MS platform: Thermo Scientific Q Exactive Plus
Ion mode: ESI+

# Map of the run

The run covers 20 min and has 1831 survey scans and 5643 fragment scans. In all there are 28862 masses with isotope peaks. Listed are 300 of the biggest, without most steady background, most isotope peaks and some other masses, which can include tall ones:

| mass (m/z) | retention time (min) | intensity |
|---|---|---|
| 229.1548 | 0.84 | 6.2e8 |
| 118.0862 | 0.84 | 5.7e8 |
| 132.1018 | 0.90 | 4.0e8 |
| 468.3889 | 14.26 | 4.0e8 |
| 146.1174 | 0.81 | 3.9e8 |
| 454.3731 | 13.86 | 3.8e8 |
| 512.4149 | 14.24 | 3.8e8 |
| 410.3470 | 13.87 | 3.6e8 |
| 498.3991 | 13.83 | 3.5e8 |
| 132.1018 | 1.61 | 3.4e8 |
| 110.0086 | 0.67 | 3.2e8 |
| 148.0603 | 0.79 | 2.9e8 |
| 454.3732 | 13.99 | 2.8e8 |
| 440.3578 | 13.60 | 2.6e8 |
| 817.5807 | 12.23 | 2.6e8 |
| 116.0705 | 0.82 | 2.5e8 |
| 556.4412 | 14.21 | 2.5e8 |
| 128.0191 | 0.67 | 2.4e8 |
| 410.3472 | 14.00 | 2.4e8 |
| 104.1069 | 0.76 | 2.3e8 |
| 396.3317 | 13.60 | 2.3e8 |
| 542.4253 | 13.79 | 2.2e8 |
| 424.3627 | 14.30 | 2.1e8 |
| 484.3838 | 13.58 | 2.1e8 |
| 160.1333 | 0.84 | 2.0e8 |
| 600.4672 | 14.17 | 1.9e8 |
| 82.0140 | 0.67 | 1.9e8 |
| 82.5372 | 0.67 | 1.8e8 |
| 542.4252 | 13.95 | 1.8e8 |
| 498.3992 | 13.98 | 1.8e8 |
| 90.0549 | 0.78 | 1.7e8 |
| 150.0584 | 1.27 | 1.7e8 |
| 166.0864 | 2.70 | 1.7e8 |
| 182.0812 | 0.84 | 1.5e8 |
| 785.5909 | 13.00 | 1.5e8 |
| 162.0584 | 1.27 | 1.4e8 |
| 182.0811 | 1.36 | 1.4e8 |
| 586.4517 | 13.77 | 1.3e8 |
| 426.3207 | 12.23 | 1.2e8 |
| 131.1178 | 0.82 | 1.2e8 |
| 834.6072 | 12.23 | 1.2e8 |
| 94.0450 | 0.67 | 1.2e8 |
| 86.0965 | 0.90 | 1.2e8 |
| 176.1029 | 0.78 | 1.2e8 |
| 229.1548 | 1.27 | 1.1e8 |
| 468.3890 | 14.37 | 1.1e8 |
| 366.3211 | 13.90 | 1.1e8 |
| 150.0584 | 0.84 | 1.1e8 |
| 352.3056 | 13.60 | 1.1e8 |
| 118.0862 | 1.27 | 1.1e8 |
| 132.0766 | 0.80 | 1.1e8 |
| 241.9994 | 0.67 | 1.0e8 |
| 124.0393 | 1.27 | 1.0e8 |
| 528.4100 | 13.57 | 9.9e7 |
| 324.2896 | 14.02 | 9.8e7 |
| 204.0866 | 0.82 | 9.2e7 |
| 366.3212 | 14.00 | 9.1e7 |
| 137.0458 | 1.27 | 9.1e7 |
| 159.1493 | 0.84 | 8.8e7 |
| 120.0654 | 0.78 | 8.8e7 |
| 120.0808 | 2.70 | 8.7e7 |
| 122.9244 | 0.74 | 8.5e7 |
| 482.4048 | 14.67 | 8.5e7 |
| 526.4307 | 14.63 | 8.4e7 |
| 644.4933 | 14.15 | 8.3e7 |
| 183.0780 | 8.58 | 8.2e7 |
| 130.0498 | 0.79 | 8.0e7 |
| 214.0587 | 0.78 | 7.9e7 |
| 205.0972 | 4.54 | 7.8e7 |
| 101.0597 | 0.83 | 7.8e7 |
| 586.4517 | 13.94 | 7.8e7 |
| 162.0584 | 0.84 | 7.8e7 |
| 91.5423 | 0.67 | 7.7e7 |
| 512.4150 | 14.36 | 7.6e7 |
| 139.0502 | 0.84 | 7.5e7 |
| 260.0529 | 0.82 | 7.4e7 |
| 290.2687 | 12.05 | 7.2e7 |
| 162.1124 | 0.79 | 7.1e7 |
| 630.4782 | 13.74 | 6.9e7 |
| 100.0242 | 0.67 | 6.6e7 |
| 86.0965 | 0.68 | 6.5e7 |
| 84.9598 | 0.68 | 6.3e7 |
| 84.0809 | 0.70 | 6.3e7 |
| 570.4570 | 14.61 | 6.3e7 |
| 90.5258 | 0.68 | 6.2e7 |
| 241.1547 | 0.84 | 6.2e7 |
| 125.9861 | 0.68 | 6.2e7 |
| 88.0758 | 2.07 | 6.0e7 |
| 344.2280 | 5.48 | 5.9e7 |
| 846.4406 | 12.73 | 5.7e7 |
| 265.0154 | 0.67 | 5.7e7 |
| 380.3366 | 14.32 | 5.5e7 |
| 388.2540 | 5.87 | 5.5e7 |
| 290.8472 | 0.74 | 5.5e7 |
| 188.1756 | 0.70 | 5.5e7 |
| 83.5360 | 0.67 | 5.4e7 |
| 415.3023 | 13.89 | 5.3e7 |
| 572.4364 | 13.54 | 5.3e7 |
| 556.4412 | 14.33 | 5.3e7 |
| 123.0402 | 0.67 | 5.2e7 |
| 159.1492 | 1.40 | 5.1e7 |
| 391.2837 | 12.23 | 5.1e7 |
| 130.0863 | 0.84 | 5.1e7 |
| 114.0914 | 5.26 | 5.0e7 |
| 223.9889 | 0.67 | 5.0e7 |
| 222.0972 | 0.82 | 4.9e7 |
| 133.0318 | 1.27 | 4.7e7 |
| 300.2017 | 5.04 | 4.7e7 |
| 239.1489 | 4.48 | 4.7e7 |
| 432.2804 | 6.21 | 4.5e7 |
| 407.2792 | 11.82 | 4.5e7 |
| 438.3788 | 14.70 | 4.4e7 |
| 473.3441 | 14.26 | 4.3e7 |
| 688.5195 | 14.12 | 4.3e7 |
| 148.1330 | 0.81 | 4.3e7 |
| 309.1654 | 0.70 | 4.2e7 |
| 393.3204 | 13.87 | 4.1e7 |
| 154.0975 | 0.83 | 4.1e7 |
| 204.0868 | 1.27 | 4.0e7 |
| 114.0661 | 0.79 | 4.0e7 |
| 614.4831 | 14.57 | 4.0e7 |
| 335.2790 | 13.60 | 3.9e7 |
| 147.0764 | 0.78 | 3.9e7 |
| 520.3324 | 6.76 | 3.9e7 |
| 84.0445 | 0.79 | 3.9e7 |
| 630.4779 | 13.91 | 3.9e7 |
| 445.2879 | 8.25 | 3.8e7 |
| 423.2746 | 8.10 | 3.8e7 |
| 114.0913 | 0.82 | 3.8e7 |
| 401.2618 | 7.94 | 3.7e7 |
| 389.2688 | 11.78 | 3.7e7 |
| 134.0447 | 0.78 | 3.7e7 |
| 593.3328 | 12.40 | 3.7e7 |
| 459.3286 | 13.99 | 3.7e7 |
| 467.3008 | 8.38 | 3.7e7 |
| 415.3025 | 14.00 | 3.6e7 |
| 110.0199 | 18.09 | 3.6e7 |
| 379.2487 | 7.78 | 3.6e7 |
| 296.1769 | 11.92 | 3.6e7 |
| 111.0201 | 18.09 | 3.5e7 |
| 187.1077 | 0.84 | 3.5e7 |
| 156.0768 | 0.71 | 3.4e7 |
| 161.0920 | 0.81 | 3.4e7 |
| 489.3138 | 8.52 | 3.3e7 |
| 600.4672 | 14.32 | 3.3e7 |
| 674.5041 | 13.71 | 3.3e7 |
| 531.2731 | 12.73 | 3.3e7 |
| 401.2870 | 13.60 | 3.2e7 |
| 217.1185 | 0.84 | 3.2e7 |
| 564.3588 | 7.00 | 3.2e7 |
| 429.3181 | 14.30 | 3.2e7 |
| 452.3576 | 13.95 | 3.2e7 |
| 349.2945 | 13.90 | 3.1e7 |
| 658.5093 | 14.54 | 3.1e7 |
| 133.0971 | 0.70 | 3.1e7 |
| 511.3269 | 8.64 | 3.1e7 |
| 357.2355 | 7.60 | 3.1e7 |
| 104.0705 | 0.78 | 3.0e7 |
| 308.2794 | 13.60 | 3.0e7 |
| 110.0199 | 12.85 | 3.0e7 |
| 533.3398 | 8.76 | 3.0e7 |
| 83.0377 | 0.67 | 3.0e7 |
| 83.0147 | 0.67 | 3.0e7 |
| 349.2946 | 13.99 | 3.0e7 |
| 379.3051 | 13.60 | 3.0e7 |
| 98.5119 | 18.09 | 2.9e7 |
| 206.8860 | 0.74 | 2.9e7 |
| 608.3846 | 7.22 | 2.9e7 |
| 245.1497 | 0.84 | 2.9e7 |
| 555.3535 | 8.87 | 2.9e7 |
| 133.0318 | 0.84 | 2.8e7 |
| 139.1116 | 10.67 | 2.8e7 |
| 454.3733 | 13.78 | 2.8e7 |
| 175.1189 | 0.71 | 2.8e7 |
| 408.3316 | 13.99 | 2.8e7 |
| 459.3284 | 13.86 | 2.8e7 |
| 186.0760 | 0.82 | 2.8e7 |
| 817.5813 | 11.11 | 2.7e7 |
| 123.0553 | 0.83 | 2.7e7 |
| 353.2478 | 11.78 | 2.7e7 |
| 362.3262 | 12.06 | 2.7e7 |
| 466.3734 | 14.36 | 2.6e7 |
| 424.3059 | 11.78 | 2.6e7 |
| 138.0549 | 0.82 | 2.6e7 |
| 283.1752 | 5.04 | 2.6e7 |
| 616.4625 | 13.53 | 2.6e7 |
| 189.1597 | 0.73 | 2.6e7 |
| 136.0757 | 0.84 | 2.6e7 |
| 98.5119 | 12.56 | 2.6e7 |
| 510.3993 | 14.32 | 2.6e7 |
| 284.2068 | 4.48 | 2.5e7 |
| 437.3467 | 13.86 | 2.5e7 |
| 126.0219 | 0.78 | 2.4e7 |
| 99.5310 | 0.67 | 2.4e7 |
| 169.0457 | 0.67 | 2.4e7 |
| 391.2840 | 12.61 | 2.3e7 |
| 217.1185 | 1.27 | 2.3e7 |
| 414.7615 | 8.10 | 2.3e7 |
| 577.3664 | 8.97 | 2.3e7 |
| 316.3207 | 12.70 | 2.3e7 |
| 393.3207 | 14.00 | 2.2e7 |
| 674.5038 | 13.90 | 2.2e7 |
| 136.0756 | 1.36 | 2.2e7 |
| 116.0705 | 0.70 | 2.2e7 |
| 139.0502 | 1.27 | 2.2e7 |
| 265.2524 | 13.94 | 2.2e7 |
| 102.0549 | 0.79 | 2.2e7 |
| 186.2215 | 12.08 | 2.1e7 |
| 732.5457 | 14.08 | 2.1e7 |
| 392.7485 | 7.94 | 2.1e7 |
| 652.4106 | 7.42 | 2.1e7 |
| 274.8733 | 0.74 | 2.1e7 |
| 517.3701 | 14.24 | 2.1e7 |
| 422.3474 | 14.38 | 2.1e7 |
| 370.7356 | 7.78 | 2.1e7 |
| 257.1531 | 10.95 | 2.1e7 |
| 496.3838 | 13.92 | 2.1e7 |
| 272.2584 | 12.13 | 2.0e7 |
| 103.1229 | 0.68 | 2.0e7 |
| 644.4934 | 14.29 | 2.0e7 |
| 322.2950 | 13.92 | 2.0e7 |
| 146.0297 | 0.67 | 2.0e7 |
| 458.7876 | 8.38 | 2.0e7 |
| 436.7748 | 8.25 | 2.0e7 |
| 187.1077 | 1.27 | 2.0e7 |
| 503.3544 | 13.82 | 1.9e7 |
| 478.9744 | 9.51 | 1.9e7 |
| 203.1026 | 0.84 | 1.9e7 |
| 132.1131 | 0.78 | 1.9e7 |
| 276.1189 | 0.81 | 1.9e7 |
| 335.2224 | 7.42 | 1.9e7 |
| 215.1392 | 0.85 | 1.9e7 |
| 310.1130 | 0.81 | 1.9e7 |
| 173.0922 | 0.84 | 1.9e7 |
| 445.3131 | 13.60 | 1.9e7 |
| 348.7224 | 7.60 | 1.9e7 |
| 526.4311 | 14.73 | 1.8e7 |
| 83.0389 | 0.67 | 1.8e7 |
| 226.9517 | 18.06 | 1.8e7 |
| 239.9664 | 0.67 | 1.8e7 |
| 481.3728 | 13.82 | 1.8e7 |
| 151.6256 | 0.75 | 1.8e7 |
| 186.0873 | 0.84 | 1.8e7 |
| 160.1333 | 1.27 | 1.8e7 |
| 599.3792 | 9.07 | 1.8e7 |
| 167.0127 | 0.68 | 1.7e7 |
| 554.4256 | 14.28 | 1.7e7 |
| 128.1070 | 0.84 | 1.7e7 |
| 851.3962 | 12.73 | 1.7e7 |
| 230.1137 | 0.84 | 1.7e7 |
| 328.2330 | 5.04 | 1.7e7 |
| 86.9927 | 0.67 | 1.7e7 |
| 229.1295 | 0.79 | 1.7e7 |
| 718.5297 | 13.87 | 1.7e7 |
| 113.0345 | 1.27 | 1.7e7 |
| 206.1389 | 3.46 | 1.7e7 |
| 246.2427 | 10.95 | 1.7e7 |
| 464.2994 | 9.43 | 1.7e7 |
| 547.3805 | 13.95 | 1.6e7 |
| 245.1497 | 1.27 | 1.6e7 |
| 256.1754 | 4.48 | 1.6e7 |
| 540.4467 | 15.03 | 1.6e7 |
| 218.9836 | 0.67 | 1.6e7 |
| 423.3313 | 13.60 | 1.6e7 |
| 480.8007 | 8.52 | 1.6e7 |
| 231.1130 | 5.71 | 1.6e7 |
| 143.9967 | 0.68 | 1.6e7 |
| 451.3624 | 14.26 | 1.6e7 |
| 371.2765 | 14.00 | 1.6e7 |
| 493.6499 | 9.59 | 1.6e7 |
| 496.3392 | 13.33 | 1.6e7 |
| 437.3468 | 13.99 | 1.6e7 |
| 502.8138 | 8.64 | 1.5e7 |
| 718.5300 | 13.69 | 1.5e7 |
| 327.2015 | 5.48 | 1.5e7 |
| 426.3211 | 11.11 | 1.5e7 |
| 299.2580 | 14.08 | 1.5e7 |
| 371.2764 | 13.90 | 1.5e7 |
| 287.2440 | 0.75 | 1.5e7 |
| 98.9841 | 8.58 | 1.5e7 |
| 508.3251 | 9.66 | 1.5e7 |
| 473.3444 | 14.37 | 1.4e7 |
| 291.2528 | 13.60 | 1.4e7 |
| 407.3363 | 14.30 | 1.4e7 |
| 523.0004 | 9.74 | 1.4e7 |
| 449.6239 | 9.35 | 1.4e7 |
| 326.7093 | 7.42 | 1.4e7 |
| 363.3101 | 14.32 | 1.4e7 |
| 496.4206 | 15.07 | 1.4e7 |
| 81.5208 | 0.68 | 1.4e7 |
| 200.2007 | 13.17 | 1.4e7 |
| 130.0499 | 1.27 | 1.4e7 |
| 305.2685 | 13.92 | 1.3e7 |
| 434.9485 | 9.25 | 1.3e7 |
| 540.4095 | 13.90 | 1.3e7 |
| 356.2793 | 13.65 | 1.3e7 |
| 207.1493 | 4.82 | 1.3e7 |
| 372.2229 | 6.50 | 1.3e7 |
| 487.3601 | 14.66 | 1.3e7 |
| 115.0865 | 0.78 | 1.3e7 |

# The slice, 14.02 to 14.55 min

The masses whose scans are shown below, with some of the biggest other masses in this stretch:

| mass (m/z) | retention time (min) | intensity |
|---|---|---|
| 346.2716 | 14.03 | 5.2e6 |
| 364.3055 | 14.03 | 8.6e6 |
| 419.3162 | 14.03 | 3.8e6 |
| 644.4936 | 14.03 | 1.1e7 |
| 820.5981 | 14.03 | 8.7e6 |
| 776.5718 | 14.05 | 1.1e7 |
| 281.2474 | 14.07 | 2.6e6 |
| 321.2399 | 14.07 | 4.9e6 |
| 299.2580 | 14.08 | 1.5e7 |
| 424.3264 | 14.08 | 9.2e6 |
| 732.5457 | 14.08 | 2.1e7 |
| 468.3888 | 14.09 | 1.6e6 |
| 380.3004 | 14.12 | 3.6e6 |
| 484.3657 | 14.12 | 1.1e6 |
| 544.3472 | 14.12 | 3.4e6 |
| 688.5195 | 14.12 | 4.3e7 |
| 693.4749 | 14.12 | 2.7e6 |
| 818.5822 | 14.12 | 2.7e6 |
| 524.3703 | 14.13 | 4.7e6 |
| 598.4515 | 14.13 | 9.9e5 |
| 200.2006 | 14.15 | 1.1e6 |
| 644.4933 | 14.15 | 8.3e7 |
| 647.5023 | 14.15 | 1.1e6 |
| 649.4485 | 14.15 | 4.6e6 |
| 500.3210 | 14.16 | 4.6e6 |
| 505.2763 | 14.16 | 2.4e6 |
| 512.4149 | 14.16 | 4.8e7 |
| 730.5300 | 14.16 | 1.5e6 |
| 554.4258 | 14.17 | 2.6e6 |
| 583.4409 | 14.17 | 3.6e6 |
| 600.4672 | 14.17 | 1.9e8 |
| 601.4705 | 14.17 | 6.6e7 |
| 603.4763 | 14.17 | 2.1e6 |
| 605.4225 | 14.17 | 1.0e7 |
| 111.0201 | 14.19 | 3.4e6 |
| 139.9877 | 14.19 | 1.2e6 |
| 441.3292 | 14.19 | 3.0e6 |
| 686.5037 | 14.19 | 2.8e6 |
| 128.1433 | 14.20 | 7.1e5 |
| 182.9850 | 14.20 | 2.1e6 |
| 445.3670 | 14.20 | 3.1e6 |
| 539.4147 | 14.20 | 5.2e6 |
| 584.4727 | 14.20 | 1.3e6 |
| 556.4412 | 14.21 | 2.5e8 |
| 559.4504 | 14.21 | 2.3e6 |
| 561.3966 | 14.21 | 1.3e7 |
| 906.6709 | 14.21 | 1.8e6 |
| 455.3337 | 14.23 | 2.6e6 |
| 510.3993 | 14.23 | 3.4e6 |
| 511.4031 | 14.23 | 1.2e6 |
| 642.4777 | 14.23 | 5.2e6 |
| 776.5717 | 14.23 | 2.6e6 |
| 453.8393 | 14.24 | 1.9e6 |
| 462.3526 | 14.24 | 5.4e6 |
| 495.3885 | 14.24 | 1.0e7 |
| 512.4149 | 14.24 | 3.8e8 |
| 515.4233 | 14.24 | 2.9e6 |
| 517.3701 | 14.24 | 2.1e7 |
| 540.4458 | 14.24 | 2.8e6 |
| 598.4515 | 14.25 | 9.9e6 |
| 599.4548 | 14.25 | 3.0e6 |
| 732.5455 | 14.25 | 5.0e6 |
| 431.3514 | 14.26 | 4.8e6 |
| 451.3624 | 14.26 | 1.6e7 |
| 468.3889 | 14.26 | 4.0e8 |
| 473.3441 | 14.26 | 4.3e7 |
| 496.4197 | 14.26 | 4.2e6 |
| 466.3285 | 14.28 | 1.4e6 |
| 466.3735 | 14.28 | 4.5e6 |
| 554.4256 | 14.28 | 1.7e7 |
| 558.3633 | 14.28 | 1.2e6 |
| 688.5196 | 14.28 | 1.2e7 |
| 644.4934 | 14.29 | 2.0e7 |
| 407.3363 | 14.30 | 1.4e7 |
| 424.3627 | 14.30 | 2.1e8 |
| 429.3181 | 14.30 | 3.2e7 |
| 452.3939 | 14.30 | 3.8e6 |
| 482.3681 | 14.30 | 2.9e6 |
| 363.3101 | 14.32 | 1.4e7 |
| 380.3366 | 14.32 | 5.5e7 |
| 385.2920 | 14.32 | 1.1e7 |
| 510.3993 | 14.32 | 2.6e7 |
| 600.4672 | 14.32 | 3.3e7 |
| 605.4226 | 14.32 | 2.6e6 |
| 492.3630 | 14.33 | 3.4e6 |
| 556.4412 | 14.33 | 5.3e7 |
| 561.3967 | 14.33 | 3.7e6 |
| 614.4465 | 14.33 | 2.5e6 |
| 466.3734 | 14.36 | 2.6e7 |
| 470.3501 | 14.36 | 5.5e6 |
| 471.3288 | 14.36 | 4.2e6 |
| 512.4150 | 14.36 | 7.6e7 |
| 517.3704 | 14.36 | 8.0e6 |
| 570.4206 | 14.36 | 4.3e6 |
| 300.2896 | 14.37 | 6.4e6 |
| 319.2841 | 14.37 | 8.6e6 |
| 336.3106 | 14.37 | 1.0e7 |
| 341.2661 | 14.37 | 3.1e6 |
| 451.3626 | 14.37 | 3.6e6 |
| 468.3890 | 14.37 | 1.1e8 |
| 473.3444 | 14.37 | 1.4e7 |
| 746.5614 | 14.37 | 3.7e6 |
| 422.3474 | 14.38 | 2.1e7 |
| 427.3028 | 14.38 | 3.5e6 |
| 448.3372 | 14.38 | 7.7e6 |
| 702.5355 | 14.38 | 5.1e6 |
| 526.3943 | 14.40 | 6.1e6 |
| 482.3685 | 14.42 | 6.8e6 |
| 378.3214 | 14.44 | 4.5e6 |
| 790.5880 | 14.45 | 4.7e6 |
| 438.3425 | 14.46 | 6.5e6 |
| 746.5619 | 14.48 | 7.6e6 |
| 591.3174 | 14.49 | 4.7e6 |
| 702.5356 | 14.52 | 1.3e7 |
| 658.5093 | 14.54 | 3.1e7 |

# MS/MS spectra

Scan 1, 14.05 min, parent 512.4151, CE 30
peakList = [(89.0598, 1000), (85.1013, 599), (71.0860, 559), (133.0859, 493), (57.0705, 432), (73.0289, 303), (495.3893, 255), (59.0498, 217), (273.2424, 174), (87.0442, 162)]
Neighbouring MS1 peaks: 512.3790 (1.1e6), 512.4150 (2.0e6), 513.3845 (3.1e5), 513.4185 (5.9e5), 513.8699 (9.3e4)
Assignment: Neutral losses: NH3 to 495.3893. Fragments: 89.0598 C4H9O2+, 85.1013 C6H13+. [M+NH4]+ of C26H54O8; a weak lead is Dodecylheptaglycol, CCCCCCCCCCCCOCCOCCOCCOCCOCCOCCOCCO or something close to it. Class: Organooxygen compounds.

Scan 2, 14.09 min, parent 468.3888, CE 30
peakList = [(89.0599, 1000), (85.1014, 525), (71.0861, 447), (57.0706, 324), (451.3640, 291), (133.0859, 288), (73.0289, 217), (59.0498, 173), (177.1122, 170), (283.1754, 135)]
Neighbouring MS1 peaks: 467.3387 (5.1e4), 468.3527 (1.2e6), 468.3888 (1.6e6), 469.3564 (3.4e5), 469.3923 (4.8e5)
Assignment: Fragments: 451.3640 C24H51O7+, 85.1014 C6H13+, 71.0861 C5H11+, 57.0706 C4H9+. [M+NH4]+ of C24H50O7; a weak lead is Hexaethylene glycol monododecyl ether, CCCCCCCCCCCCOCCOCCOCCOCCOCCOCCO or something close to it. Class: Organooxygen compounds.

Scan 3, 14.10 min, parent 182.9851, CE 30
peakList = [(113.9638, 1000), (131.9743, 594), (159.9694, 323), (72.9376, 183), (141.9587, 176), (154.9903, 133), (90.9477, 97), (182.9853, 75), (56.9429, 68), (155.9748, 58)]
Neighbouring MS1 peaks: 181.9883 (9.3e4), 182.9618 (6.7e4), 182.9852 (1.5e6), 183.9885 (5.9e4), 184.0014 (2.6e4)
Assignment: Reads as inorganic or metal-containing ion.

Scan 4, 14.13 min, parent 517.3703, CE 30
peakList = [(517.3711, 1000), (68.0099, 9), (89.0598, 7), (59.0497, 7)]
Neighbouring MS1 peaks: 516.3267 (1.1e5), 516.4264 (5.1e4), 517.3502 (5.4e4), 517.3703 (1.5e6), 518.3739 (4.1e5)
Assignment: Likely formula C26H54O8 ([M+Na]+, ion C26H54NaO8+). Class: Organooxygen compounds. Another ion of the same compound would help confirm this.

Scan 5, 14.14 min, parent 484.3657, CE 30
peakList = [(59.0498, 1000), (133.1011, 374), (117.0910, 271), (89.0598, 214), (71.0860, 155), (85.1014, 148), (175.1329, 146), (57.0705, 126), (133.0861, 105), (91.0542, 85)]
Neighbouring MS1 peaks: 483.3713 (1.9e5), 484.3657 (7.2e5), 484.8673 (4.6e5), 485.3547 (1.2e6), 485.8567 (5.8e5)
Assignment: Fragments with one fitting formula: 117.0910 C6H13O2+, 89.0598 C4H9O2+, 85.1014 C6H13+, 71.0860 C5H11+, 59.0498 C3H7O+.

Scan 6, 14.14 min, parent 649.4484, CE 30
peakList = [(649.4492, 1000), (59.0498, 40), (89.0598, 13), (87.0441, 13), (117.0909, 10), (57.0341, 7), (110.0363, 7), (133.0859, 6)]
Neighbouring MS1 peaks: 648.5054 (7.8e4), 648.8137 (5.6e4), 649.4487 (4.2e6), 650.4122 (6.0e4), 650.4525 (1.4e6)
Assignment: Likely formula C32H66O11 ([M+Na]+, ion C32H66NaO11+). Another ion of the same compound would help confirm this.

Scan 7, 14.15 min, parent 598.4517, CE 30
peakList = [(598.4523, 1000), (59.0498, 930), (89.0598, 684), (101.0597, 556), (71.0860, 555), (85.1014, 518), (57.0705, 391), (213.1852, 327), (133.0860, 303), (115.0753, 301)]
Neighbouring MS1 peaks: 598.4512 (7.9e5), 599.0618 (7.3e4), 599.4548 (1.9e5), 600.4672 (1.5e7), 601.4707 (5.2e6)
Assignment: Likely formula C30H60O10 ([M+NH4]+, ion C30H64NO10+).

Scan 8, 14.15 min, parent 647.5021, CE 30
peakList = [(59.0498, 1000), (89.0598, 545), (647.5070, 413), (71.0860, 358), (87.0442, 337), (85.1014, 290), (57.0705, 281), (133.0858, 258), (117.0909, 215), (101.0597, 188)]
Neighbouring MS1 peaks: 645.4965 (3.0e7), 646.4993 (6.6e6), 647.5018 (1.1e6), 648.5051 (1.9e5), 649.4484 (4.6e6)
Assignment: Fragments with one fitting formula: 89.0598 C4H9O2+, 87.0442 C4H7O2+, 85.1014 C6H13+, 71.0860 C5H11+, 59.0498 C3H7O+.

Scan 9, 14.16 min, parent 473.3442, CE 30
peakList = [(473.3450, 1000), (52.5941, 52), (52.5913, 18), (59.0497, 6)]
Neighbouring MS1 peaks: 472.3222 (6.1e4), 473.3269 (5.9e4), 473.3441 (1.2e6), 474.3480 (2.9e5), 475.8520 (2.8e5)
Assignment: Ion formula probably C24H50NaO7+. Another ion of the same compound would help confirm this.

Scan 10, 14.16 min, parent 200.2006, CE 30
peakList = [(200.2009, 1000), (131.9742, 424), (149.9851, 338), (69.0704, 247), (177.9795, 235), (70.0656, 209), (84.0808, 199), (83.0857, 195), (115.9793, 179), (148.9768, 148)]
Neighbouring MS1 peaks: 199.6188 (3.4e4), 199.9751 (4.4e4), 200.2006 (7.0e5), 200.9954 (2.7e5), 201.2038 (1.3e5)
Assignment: Ion formula probably C12H26NO+.

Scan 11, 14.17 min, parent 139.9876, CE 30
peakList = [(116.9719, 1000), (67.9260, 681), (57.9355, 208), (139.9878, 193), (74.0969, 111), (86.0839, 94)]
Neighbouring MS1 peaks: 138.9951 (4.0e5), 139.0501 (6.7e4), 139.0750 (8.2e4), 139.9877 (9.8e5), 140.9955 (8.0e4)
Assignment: Reads as inorganic or metal-containing ion.

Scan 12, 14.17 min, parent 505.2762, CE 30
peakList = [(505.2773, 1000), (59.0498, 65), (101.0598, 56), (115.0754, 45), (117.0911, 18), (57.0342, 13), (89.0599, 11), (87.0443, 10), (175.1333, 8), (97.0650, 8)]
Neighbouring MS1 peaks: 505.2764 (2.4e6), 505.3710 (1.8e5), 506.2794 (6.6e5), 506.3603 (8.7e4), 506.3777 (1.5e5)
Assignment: Fragments with one fitting formula: 117.0911 C6H13O2+, 115.0754 C6H11O2+, 101.0598 C5H9O2+, 59.0498 C3H7O+, 57.0342 C3H5O+. Formula candidates: C23H41N2O10+ 0.39; C21H46O11P+ 0.32.

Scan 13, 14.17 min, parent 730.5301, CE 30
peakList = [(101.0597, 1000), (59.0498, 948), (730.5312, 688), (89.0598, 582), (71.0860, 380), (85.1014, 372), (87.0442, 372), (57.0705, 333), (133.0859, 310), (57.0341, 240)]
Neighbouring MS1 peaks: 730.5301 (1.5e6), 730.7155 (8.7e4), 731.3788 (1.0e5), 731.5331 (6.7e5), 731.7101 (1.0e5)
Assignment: Likely formula C36H72O13 ([M+NH4]+, ion C36H76NO13+).
Candidates for C36H72O13 [M+NH4]+, with the chance of each: 0.11 CC(O)COC(C)COC(C)COC(C)COC(C)COC(C)COC(C)COC(C)COC(C)COC(C)COC(C)COCC1CO1 (in silico) | 0.03 CC(CO)OCC(C)OCC(C)OCC(C)OCC(C)OCC(C)OCC(C)OCC(C)OCC(C)OCC(C)OCC(C)OCC1CO1 (in silico) | 0.86 not listed

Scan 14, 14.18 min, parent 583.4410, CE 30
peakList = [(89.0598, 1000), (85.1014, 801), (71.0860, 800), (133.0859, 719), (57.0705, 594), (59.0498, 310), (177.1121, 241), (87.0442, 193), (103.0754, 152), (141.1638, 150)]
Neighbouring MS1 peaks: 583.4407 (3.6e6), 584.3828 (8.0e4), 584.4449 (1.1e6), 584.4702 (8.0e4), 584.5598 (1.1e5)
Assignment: [M+H]+ of C30H62O10; probably Polidocanol, CCCCCCCCCCCCOCCOCCOCCOCCOCCOCCOCCOCCOCCO or a near isomer. Class: Organooxygen compounds.

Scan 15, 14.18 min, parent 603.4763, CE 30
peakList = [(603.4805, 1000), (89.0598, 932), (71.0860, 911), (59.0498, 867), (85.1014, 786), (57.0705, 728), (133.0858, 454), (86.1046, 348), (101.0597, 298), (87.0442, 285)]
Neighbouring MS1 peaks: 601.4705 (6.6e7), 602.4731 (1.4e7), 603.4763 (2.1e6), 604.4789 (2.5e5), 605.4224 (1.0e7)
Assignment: Fragments with one fitting formula: 89.0598 C4H9O2+, 85.1014 C6H13+, 71.0860 C5H11+, 59.0498 C3H7O+, 57.0705 C4H9+.

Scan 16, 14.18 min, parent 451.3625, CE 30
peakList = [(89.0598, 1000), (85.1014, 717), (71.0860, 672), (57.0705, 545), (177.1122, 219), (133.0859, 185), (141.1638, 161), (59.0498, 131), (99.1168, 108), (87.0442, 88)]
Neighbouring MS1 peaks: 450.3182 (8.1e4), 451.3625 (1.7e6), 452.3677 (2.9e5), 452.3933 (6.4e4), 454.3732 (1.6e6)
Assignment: Elutes with scan 9, and the two masses fit one molecule, C24H50O7, as [M+Na]+ there and [M+H]+ here. Peaks explained: 85.1014 C6H13+, 71.0860 C5H11+, 57.0705 C4H9+. [M+H]+ of C24H50O7; a weak lead is Hexaethylene glycol monododecyl ether, CCCCCCCCCCCCOCCOCCOCCOCCOCCOCCO or something close to it. Class: Organooxygen compounds.

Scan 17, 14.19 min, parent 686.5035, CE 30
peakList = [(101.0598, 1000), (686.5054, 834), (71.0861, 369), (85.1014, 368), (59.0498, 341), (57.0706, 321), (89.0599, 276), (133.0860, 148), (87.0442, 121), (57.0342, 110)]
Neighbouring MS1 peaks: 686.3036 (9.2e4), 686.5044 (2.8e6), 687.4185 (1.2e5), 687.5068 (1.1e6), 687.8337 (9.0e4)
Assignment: Ion formula probably C34H72NO12+.

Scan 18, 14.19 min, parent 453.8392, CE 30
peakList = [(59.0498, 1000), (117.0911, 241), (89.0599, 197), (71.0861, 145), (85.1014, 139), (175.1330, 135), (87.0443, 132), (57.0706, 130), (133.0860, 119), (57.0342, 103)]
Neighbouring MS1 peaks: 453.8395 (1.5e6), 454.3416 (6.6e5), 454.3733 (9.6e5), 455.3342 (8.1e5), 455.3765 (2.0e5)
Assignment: Fragments with one fitting formula: 117.0911 C6H13O2+, 89.0599 C4H9O2+, 85.1014 C6H13+, 71.0861 C5H11+, 59.0498 C3H7O+. The spectrum may be mixed.

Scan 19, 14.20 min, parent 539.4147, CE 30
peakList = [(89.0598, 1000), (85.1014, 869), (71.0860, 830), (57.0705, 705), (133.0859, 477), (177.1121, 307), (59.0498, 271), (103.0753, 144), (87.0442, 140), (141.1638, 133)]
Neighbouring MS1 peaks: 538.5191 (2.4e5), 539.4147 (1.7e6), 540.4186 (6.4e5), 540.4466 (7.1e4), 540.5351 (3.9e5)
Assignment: [M+H]+ of C28H58O9; a weak lead is Octaethylene glycol monododecyl ether, CCCCCCCCCCCCOCCOCCOCCOCCOCCOCCOCCOCCO or something close to it. Class: Organooxygen compounds.

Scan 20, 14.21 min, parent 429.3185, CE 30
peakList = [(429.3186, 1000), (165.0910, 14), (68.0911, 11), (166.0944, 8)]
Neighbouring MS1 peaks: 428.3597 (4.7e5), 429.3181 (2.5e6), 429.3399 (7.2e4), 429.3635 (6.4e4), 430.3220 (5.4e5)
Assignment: The ion is C22H46NaO6+. Another ion of the same compound would help confirm this.

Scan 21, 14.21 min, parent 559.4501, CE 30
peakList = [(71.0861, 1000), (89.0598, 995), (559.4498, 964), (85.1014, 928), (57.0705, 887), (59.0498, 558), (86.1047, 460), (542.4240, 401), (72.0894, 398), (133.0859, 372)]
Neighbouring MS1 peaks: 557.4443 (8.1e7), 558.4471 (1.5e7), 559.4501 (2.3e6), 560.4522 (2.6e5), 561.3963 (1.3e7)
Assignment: Ion formula probably C34H64KO3+. Another ion of the same compound would help confirm this.

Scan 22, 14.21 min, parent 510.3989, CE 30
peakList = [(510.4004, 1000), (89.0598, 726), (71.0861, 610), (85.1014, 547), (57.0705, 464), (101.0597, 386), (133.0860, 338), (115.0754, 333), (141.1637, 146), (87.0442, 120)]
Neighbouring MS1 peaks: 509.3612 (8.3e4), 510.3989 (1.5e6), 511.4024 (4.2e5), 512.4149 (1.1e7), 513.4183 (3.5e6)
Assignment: Fragments with one fitting formula: 101.0597 C5H9O2+, 89.0598 C4H9O2+, 85.1014 C6H13+, 71.0861 C5H11+, 57.0705 C4H9+. Formula candidates: C26H56NO8+ 0.48.

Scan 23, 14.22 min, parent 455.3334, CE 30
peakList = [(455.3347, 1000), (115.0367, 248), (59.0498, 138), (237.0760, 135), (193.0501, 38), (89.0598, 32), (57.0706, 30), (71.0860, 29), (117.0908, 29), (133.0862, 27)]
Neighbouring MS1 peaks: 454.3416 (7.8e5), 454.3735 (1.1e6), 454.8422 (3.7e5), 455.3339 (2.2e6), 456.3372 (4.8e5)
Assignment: Likely formula C24H48O6 ([M+Na]+, ion C24H48NaO6+).

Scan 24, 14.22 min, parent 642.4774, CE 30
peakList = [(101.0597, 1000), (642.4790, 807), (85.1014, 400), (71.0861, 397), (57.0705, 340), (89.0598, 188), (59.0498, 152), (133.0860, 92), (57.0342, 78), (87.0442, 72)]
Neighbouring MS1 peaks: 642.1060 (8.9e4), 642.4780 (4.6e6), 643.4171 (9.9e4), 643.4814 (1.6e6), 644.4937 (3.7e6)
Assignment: Likely formula C32H64O11 ([M+NH4]+, ion C32H68NO11+).

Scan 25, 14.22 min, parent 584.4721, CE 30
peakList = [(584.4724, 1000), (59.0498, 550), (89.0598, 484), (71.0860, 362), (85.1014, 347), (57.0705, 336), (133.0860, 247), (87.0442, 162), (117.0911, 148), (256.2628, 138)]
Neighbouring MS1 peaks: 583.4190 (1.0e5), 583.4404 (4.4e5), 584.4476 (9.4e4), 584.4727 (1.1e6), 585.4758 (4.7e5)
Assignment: Ion formula probably C30H66NO9+.

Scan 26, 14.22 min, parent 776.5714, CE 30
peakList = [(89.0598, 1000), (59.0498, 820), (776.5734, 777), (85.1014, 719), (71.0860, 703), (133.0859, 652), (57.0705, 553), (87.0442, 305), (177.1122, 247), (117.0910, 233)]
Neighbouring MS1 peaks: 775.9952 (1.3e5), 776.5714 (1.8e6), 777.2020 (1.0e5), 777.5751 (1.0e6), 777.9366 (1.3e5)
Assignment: Likely formula C38H78O14 ([M+NH4]+, ion C38H82NO14+). Class: Organooxygen compounds. This scan alone may not settle the call.
Candidates for C38H78O14 [M+NH4]+, with the chance of each: 0.38 CCCCCCCCCCCCOCCOCCOCCOCCOCCOCCOCCOCCOCCOCCOCCOCCOCCO | 0.62 not listed

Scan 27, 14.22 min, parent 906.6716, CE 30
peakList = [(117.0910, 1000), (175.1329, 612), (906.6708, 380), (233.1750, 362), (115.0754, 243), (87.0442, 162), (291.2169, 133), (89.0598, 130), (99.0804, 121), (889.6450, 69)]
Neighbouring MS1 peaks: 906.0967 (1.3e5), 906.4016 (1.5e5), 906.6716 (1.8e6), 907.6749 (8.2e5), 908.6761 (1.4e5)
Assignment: Peaks explained: 233.1750 C12H25O4+, 175.1329 C9H19O3+, 117.0910 C6H13O2+. Likely CC(O)COC(C)COC(C)COC(C)COC(C)COC(C)COC(C)COC(C)COC(C)COC(C)COC(C)COC(C)COC(C)COC(C)COC(C)CO (C45H92O16, [M+NH4]+). Class: Organooxygen compounds.
Candidates for C45H92O16 [M+NH4]+, with the chance of each: 0.74 CC(O)COC(C)COC(C)COC(C)COC(C)COC(C)COC(C)COC(C)COC(C)COC(C)COC(C)COC(C)COC(C)COC(C)COC(C)CO | 0.26 not listed

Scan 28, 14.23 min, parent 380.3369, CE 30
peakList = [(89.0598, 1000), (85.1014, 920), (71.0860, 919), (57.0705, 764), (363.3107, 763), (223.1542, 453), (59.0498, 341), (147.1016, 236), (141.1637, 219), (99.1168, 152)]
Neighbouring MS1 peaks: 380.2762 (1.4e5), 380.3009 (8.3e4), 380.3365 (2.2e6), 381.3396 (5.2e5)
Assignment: Neutral losses: NH3 to 363.3107. [M+NH4]+ of C20H42O5; a weak lead is 2-[2-[2-[2-(5-methylundecoxy)ethoxy]ethoxy]ethoxy]ethanol, CCCCCCC(C)CCCCOCCOCCOCCOCCO or something close to it. Class: Organooxygen compounds.

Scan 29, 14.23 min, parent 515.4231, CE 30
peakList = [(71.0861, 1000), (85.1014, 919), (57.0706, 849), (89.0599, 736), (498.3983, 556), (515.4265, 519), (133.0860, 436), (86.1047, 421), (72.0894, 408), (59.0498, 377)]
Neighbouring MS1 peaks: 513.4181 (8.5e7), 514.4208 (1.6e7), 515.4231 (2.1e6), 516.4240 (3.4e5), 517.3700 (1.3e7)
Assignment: Fragments with one fitting formula: 89.0599 C4H9O2+, 85.1014 C6H13+, 71.0861 C5H11+.

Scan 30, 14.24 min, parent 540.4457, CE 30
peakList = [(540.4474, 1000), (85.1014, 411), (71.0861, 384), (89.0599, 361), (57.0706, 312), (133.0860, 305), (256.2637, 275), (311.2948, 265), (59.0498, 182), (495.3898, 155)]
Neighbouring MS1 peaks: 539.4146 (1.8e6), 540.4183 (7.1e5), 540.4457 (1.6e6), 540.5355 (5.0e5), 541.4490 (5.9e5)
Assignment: Peaks explained: 495.3898 C26H55O8+, 256.2637 C16H34NO+, 85.1014 C6H13+, 71.0861 C5H11+, 59.0498 C3H7O+, 57.0706 C4H9+. Ion formula probably C28H62NO8+.

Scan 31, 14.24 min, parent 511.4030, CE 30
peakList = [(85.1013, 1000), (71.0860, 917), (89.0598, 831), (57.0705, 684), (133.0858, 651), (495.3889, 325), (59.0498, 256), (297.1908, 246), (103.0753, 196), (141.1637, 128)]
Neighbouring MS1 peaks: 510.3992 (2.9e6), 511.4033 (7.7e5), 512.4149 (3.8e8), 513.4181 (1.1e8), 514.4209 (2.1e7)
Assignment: Fragments with one fitting formula: 89.0598 C4H9O2+, 85.1013 C6H13+, 71.0860 C5H11+, 59.0498 C3H7O+, 57.0705 C4H9+.

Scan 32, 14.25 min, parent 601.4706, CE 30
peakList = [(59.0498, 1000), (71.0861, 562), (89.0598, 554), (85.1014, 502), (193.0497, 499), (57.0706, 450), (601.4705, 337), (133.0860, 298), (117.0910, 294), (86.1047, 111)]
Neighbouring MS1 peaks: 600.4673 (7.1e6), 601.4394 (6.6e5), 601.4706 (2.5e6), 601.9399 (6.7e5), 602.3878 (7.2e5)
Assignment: [M+NH4]+ of C30H62O10; a weak lead is CCCCCCCCCCOCC(C)OCC(C)OCCOCCOCCOCCOCCOCCOCCO or something close to it. Class: Organooxygen compounds. The selected precursor is its M+1 isotope peak.

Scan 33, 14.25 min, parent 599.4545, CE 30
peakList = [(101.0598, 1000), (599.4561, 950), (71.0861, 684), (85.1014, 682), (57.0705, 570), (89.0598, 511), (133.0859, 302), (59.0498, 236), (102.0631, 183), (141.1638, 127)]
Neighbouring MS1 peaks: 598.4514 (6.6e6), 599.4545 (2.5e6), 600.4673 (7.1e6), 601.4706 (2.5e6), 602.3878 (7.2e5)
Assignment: Fragments with one fitting formula: 101.0598 C5H9O2+, 89.0598 C4H9O2+, 85.1014 C6H13+, 71.0861 C5H11+, 57.0705 C4H9+.

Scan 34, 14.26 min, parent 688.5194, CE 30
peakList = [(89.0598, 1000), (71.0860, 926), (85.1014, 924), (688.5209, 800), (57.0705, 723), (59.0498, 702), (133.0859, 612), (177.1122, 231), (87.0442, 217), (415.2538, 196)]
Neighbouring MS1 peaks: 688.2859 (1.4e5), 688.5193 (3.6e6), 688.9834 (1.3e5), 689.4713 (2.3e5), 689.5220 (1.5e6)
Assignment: [M+NH4]+ of C34H70O12; a weak lead is CCCCCCCCCCCCOCCOCCOCCOCCOCCOCCOCCOCCOCCOCCOCCO or something close to it. Class: Organooxygen compounds.

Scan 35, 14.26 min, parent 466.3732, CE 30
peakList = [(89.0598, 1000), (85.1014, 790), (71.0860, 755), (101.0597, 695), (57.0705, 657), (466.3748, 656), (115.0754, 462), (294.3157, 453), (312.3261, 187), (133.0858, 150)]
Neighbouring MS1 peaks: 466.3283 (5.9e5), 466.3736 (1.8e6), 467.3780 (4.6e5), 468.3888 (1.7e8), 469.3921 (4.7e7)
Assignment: Ion formula probably C24H52NO7+. This spectrum alone may not be enough to confirm it.

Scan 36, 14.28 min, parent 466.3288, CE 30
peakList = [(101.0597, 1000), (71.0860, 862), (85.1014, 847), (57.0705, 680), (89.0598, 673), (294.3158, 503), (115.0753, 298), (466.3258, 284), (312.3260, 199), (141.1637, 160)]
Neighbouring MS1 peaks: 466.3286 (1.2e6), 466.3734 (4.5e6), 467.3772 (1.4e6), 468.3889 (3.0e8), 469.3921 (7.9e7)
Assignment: Likely formula C23H48NO6P ([M+H]+, ion C23H49NO6P+). This scan alone may not settle the call. The spectrum may be mixed.

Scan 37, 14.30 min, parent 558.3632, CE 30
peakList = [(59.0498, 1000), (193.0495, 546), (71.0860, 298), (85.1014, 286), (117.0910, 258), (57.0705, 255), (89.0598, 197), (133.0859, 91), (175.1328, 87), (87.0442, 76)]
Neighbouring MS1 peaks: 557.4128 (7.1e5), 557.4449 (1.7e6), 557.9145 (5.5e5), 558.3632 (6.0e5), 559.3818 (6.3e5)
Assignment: Ion formula probably C29H52NO9+. The spectrum may be mixed.

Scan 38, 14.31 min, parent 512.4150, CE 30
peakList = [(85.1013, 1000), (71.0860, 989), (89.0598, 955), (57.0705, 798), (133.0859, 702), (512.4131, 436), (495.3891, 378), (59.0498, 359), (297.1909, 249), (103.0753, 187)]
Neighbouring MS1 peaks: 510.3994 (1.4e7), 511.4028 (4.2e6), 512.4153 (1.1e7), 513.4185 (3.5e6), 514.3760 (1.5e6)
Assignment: Neutral losses: NH3 to 495.3891. [M+NH4]+ of C26H54O8; a weak lead is Dodecylheptaglycol, CCCCCCCCCCCCOCCOCCOCCOCCOCCOCCOCCO or something close to it.

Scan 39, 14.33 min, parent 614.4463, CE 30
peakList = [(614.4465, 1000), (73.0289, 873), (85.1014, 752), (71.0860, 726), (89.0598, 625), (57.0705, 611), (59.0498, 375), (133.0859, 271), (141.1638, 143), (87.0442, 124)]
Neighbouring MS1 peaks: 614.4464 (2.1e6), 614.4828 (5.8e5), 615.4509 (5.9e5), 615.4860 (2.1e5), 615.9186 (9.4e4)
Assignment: Likely formula C30H60O11 ([M+NH4]+, ion C30H64NO11+). Class: Carboxylic acids and derivatives. This scan alone may not settle the call.
Candidates for C30H60O11 [M+NH4]+, with the chance of each: 0.12 CCCCCCCCCCOCC(C)OCC(C)OCCOCCOCCOCCOCCOCCOCC(=O)O (in silico) | 0.88 not listed

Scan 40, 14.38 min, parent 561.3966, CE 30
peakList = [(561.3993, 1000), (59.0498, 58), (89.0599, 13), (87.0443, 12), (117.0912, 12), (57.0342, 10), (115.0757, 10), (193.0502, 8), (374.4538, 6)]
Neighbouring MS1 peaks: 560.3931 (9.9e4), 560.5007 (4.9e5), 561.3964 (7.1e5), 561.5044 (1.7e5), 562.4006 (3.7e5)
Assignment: Elutes with scan 39, and the two masses fit one molecule, C30H60O11, as [M+NH4]+ there and [M+H-2H2O]+ here. From this scan alone: Likely formula C28H58O9 ([M+Na]+, ion C28H58NaO9+). Class: Organooxygen compounds. Another ion of the same compound would help confirm this.

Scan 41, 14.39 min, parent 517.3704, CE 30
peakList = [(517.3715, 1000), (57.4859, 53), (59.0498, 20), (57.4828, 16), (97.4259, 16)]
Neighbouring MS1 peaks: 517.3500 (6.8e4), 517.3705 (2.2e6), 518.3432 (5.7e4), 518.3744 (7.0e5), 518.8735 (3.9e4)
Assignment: Appears at about the same time as scan 38, and together they fit one molecule, C26H54O8, as [M+NH4]+ there and [M+Na]+ here. That would make the ion C26H54NaO8+.

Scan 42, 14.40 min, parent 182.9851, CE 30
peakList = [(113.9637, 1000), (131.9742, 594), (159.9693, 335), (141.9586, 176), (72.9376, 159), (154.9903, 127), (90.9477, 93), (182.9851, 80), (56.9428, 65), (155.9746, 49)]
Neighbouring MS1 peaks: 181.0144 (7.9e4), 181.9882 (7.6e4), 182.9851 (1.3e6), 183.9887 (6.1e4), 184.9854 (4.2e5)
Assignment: Reads as inorganic or metal-containing ion.

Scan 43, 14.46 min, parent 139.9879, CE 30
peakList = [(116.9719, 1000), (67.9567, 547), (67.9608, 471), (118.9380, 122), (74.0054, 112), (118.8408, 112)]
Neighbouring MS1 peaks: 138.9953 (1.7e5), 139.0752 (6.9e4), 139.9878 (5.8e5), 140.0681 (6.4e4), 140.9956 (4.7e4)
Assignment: Reads as inorganic or metal-containing ion.

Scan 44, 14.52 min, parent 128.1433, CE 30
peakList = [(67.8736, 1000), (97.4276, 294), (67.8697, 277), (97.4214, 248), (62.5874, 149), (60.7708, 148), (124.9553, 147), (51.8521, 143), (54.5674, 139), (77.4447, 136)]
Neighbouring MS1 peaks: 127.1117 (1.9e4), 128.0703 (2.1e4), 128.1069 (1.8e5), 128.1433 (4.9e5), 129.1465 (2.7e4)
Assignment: Ion formula probably C8H18N+. This scan alone may not settle the call. Much of the strong signal is not assigned to this ion.

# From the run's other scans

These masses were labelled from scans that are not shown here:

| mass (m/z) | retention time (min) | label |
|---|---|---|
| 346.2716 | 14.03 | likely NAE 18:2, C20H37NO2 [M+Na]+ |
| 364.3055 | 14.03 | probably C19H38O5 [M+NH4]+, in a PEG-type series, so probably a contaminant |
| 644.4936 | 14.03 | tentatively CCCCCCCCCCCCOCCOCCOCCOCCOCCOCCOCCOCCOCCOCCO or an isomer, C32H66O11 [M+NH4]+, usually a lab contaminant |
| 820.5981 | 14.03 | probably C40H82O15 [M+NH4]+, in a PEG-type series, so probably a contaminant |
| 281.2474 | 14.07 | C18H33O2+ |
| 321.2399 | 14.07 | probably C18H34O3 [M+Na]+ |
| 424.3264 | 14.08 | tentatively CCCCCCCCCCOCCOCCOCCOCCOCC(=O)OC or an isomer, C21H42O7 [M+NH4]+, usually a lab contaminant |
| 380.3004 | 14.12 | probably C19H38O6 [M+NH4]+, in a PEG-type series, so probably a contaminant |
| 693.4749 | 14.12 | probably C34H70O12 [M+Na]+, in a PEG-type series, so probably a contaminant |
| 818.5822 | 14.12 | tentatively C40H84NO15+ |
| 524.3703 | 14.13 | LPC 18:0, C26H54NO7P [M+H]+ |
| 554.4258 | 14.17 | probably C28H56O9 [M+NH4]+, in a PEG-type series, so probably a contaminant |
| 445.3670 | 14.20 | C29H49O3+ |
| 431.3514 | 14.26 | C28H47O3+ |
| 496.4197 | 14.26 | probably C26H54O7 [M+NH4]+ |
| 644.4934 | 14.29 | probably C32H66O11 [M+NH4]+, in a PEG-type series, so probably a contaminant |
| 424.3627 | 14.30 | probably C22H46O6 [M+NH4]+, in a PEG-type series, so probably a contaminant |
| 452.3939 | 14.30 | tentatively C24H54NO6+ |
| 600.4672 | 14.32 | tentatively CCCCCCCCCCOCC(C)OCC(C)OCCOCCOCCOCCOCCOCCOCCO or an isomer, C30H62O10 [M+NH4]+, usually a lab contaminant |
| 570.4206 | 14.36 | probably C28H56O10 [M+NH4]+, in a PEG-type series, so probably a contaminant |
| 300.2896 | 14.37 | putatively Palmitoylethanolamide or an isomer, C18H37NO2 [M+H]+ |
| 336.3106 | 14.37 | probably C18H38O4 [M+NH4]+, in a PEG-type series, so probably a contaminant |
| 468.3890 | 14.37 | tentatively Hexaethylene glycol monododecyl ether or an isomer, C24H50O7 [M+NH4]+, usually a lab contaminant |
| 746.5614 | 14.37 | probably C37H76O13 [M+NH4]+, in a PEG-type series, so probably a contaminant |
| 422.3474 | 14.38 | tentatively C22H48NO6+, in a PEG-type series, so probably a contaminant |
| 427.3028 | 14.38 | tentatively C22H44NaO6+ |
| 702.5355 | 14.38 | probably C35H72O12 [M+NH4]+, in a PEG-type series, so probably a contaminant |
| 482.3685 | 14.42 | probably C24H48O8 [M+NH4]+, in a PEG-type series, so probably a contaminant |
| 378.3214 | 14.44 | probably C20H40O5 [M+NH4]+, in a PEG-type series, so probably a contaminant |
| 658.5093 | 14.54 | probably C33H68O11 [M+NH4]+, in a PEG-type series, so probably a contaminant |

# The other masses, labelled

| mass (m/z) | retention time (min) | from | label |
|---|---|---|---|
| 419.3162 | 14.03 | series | probably an ethoxylated polymer, in a series 44.026 Da apart in neutral mass |
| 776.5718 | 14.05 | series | probably an ethoxylated polymer, in a series 44.026 Da apart in neutral mass |
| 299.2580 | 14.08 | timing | probably [M+H]+ of the molecule that gives 321.2399 (C18H34O3) |
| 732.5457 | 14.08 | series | probably an ethoxylated polymer, in a series 44.026 Da apart in neutral mass |
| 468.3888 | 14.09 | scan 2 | tentatively Hexaethylene glycol monododecyl ether or an isomer, C24H50O7 [M+NH4]+, usually a lab contaminant |
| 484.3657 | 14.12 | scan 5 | unlabelled |
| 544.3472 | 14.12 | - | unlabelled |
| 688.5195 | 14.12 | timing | probably [M+NH4]+ of the molecule that gives 693.4749 (C34H70O12), in a PEG-type series, so probably a contaminant |
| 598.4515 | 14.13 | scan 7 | probably C30H60O10 [M+NH4]+ |
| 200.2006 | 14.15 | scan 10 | tentatively C12H26NO+ |
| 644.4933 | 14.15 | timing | probably [M+NH4]+ of the molecule that gives 649.4485 (C32H66O11), in a PEG-type series, so probably a contaminant |
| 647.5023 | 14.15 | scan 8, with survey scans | probably an isotope peak of 644.4933 |
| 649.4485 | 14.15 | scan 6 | probably C32H66O11 [M+Na]+, in a PEG-type series, so probably a contaminant |
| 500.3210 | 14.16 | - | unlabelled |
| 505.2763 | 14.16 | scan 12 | unlabelled |
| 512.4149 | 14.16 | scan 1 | tentatively Dodecylheptaglycol or an isomer, C26H54O8 [M+NH4]+, usually a lab contaminant |
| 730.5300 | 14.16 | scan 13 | probably C36H72O13 [M+NH4]+ |
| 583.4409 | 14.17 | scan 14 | likely Polidocanol or an isomer, C30H62O10 [M+H]+, usually a lab contaminant |
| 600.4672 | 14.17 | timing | probably [M+NH4]+ of the molecule that gives 583.4409 (likely Polidocanol or an isomer), usually a lab contaminant |
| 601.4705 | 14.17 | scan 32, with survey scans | probably an isotope peak of 600.4672 |
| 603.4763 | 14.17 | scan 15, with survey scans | probably an isotope peak of 600.4672 |
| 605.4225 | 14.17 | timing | probably [M+Na]+ of the molecule that gives 583.4409 (likely Polidocanol or an isomer), usually a lab contaminant |
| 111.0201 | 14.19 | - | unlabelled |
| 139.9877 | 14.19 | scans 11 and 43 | probably an inorganic or metal-containing ion |
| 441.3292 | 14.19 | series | probably an ethoxylated polymer, in a series 44.026 Da apart in neutral mass |
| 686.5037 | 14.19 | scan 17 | tentatively C34H72NO12+, in a PEG-type series, so probably a contaminant |
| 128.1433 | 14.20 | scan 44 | tentatively C8H18N+ (the spectrum may be mixed) |
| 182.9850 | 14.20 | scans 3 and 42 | probably an inorganic or metal-containing ion |
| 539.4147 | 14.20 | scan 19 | tentatively Octaethylene glycol monododecyl ether or an isomer, C28H58O9 [M+H]+, usually a lab contaminant |
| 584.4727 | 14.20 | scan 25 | tentatively C30H66NO9+ |
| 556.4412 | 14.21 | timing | probably [M+NH4]+ of the molecule that gives 539.4147 (tentatively Octaethylene glycol monododecyl ether or an isomer), usually a lab contaminant |
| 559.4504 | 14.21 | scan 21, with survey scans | probably an isotope peak of 556.4412, and not the ion that its scan alone suggests |
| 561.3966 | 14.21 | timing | probably [M+Na]+ of the molecule that gives 539.4147 (tentatively Octaethylene glycol monododecyl ether or an isomer), usually a lab contaminant |
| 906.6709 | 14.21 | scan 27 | likely CC(O)COC(C)COC(C)COC(C)COC(C)COC(C)COC(C)COC(C)COC(C)COC(C)COC(C)COC(C)COC(C)COC(C)COC(C)CO, C45H92O16 [M+NH4]+, usually a lab contaminant |
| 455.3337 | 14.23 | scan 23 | probably C24H48O6 [M+Na]+ |
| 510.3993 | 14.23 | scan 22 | unlabelled |
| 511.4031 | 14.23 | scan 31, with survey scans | probably an isotope peak of 510.3993 |
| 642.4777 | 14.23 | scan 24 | probably C32H64O11 [M+NH4]+, in a PEG-type series, so probably a contaminant |
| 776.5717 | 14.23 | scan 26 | probably C38H78O14 [M+NH4]+, in a PEG-type series, so probably a contaminant |
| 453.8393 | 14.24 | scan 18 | unlabelled |
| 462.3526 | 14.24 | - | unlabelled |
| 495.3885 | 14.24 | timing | probably [M+H]+ of the molecule that gives 517.3701 (C26H54O8), in a PEG-type series, so probably a contaminant |
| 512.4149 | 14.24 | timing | probably [M+NH4]+ of the molecule that gives 517.3701 (C26H54O8), in a PEG-type series, so probably a contaminant |
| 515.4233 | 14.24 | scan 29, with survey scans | probably an isotope peak of 512.4149 |
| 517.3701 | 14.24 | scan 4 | probably C26H54O8 [M+Na]+, in a PEG-type series, so probably a contaminant |
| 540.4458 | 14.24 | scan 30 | tentatively C28H62NO8+ |
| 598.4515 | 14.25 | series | probably an ethoxylated polymer, in a series 44.026 Da apart in neutral mass |
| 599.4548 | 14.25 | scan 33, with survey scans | probably an isotope peak of 598.4515 |
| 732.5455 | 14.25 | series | probably an ethoxylated polymer, in a series 44.026 Da apart in neutral mass |
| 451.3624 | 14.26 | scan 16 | tentatively Hexaethylene glycol monododecyl ether or an isomer, C24H50O7 [M+H]+, usually a lab contaminant |
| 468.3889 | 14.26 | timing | probably [M+NH4]+ of the molecule that gives 451.3624 (tentatively Hexaethylene glycol monododecyl ether or an isomer), usually a lab contaminant |
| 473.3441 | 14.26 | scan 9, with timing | probably [M+Na]+ of the molecule that gives 451.3624 (tentatively Hexaethylene glycol monododecyl ether or an isomer), usually a lab contaminant |
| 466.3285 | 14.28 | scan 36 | probably C23H48NO6P [M+H]+ (the spectrum may be mixed) |
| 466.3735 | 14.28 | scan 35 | tentatively C24H52NO7+ |
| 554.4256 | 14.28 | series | probably an ethoxylated polymer, in a series 44.026 Da apart in neutral mass |
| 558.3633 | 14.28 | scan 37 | tentatively C29H52NO9+ (the spectrum may be mixed) |
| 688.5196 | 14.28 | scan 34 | tentatively CCCCCCCCCCCCOCCOCCOCCOCCOCCOCCOCCOCCOCCOCCOCCO or an isomer, C34H70O12 [M+NH4]+, usually a lab contaminant |
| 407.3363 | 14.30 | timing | probably [M+H]+ of the molecule that gives 424.3627 (C22H46O6), in a PEG-type series, so probably a contaminant |
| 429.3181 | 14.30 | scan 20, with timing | probably [M+Na]+ of the molecule that gives 424.3627 (C22H46O6), in a PEG-type series, so probably a contaminant |
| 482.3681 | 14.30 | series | probably an ethoxylated polymer, in a series 44.026 Da apart in neutral mass |
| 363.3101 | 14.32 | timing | probably [M+H]+ of the molecule that gives 380.3366 (C20H42O5), usually a lab contaminant |
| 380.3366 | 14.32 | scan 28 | tentatively 2-[2-[2-[2-(5-methylundecoxy)ethoxy]ethoxy]ethoxy]ethanol or an isomer, C20H42O5 [M+NH4]+, usually a lab contaminant |
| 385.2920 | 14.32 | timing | probably [M+Na]+ of the molecule that gives 380.3366 (C20H42O5), usually a lab contaminant |
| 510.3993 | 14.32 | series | probably an ethoxylated polymer, in a series 44.026 Da apart in neutral mass |
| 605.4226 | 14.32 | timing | probably [M+Na]+ of the molecule that gives 600.4672 (tentatively CCCCCCCCCCOCC(C)OCC(C)OCCOCCOCCOCCOCCOCCOCCO or an isomer), usually a lab contaminant |
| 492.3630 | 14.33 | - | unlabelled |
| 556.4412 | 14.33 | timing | probably [M+NH4]+ of the molecule that gives 561.3967 (C28H58O9), in a PEG-type series, so probably a contaminant |
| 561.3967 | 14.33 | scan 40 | probably C28H58O9 [M+Na]+, in a PEG-type series, so probably a contaminant |
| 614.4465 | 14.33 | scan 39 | probably C30H60O11 [M+NH4]+, in a PEG-type series, so probably a contaminant |
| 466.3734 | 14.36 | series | probably an ethoxylated polymer, in a series 44.026 Da apart in neutral mass |
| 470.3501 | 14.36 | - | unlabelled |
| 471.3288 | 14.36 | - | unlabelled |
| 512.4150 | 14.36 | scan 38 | tentatively Dodecylheptaglycol or an isomer, C26H54O8 [M+NH4]+, usually a lab contaminant |
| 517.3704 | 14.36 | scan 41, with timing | probably [M+Na]+ of the molecule that gives 512.4150 (tentatively Dodecylheptaglycol or an isomer), usually a lab contaminant |
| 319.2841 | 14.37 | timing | probably [M+H]+ of the molecule that gives 336.3106 (C18H38O4), in a PEG-type series, so probably a contaminant |
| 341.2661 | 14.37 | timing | probably [M+Na]+ of the molecule that gives 336.3106 (C18H38O4), in a PEG-type series, so probably a contaminant |
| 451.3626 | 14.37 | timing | probably [M+H]+ of the molecule that gives 468.3890 (tentatively Hexaethylene glycol monododecyl ether or an isomer), usually a lab contaminant |
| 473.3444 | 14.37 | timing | probably [M+Na]+ of the molecule that gives 468.3890 (tentatively Hexaethylene glycol monododecyl ether or an isomer), usually a lab contaminant |
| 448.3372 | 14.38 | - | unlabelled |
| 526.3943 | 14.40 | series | probably an ethoxylated polymer, in a series 44.026 Da apart in neutral mass |
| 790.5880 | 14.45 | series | probably an ethoxylated polymer, in a series 44.026 Da apart in neutral mass |
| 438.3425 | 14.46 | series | probably an ethoxylated polymer, in a series 44.026 Da apart in neutral mass |
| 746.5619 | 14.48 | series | probably an ethoxylated polymer, in a series 44.026 Da apart in neutral mass |
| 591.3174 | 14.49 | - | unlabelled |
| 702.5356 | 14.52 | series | probably an ethoxylated polymer, in a series 44.026 Da apart in neutral mass |

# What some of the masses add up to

- At 14.07 min, 2 masses probably come from one molecule, C18H34O3: 321.2399 [M+Na]+ and 299.2580 [M+H]+.
- At 14.12 min, 2 masses probably come from one molecule, C34H70O12, in a PEG-type series, so probably a contaminant: 693.4749 [M+Na]+ and 688.5195 [M+NH4]+.
- At 14.15 min, 2 masses probably come from one molecule, C32H66O11, in a PEG-type series, so probably a contaminant: 649.4485 [M+Na]+ and 644.4933 [M+NH4]+.
- At 14.17 min, 3 masses probably come from one molecule, likely Polidocanol or an isomer (C30H62O10), usually a lab contaminant: 583.4409 [M+H]+, 605.4225 [M+Na]+ and 600.4672 [M+NH4]+.
- At 14.20 min, 3 masses probably come from one molecule, tentatively Octaethylene glycol monododecyl ether or an isomer (C28H58O9), usually a lab contaminant: 539.4147 [M+H]+, 561.3966 [M+Na]+ and 556.4412 [M+NH4]+.
- At 14.24 min, 3 masses probably come from one molecule, C26H54O8, in a PEG-type series, so probably a contaminant: 517.3701 [M+Na]+, 495.3885 [M+H]+ and 512.4149 [M+NH4]+.
- At 14.26 min, 3 masses probably come from one molecule, tentatively Hexaethylene glycol monododecyl ether or an isomer (C24H50O7), usually a lab contaminant: 451.3624 [M+H]+, 473.3441 [M+Na]+ and 468.3889 [M+NH4]+.
- At 14.30 min, 3 masses probably come from one molecule, C22H46O6, in a PEG-type series, so probably a contaminant: 424.3627 [M+NH4]+, 407.3363 [M+H]+ and 429.3181 [M+Na]+.
- At 14.32 min, 3 masses probably come from one molecule, tentatively 2-[2-[2-[2-(5-methylundecoxy)ethoxy]ethoxy]ethoxy]ethanol or an isomer (C20H42O5), usually a lab contaminant: 380.3366 [M+NH4]+, 363.3101 [M+H]+ and 385.2920 [M+Na]+.
- At 14.32 min, 2 masses probably come from one molecule, tentatively CCCCCCCCCCOCC(C)OCC(C)OCCOCCOCCOCCOCCOCCOCCO or an isomer (C30H62O10), usually a lab contaminant: 600.4672 [M+NH4]+ and 605.4226 [M+Na]+.
- At 14.33 min, 2 masses probably come from one molecule, C28H58O9, in a PEG-type series, so probably a contaminant: 561.3967 [M+Na]+ and 556.4412 [M+NH4]+.
- At 14.36 min, 2 masses probably come from one molecule, tentatively Dodecylheptaglycol or an isomer (C26H54O8), usually a lab contaminant: 512.4150 [M+NH4]+ and 517.3704 [M+Na]+.
- At 14.37 min, 3 masses probably come from one molecule, tentatively Hexaethylene glycol monododecyl ether or an isomer (C24H50O7), usually a lab contaminant: 468.3890 [M+NH4]+, 451.3626 [M+H]+ and 473.3444 [M+Na]+.
- At 14.37 min, 3 masses probably come from one molecule, C18H38O4, in a PEG-type series, so probably a contaminant: 336.3106 [M+NH4]+, 319.2841 [M+H]+ and 341.2661 [M+Na]+.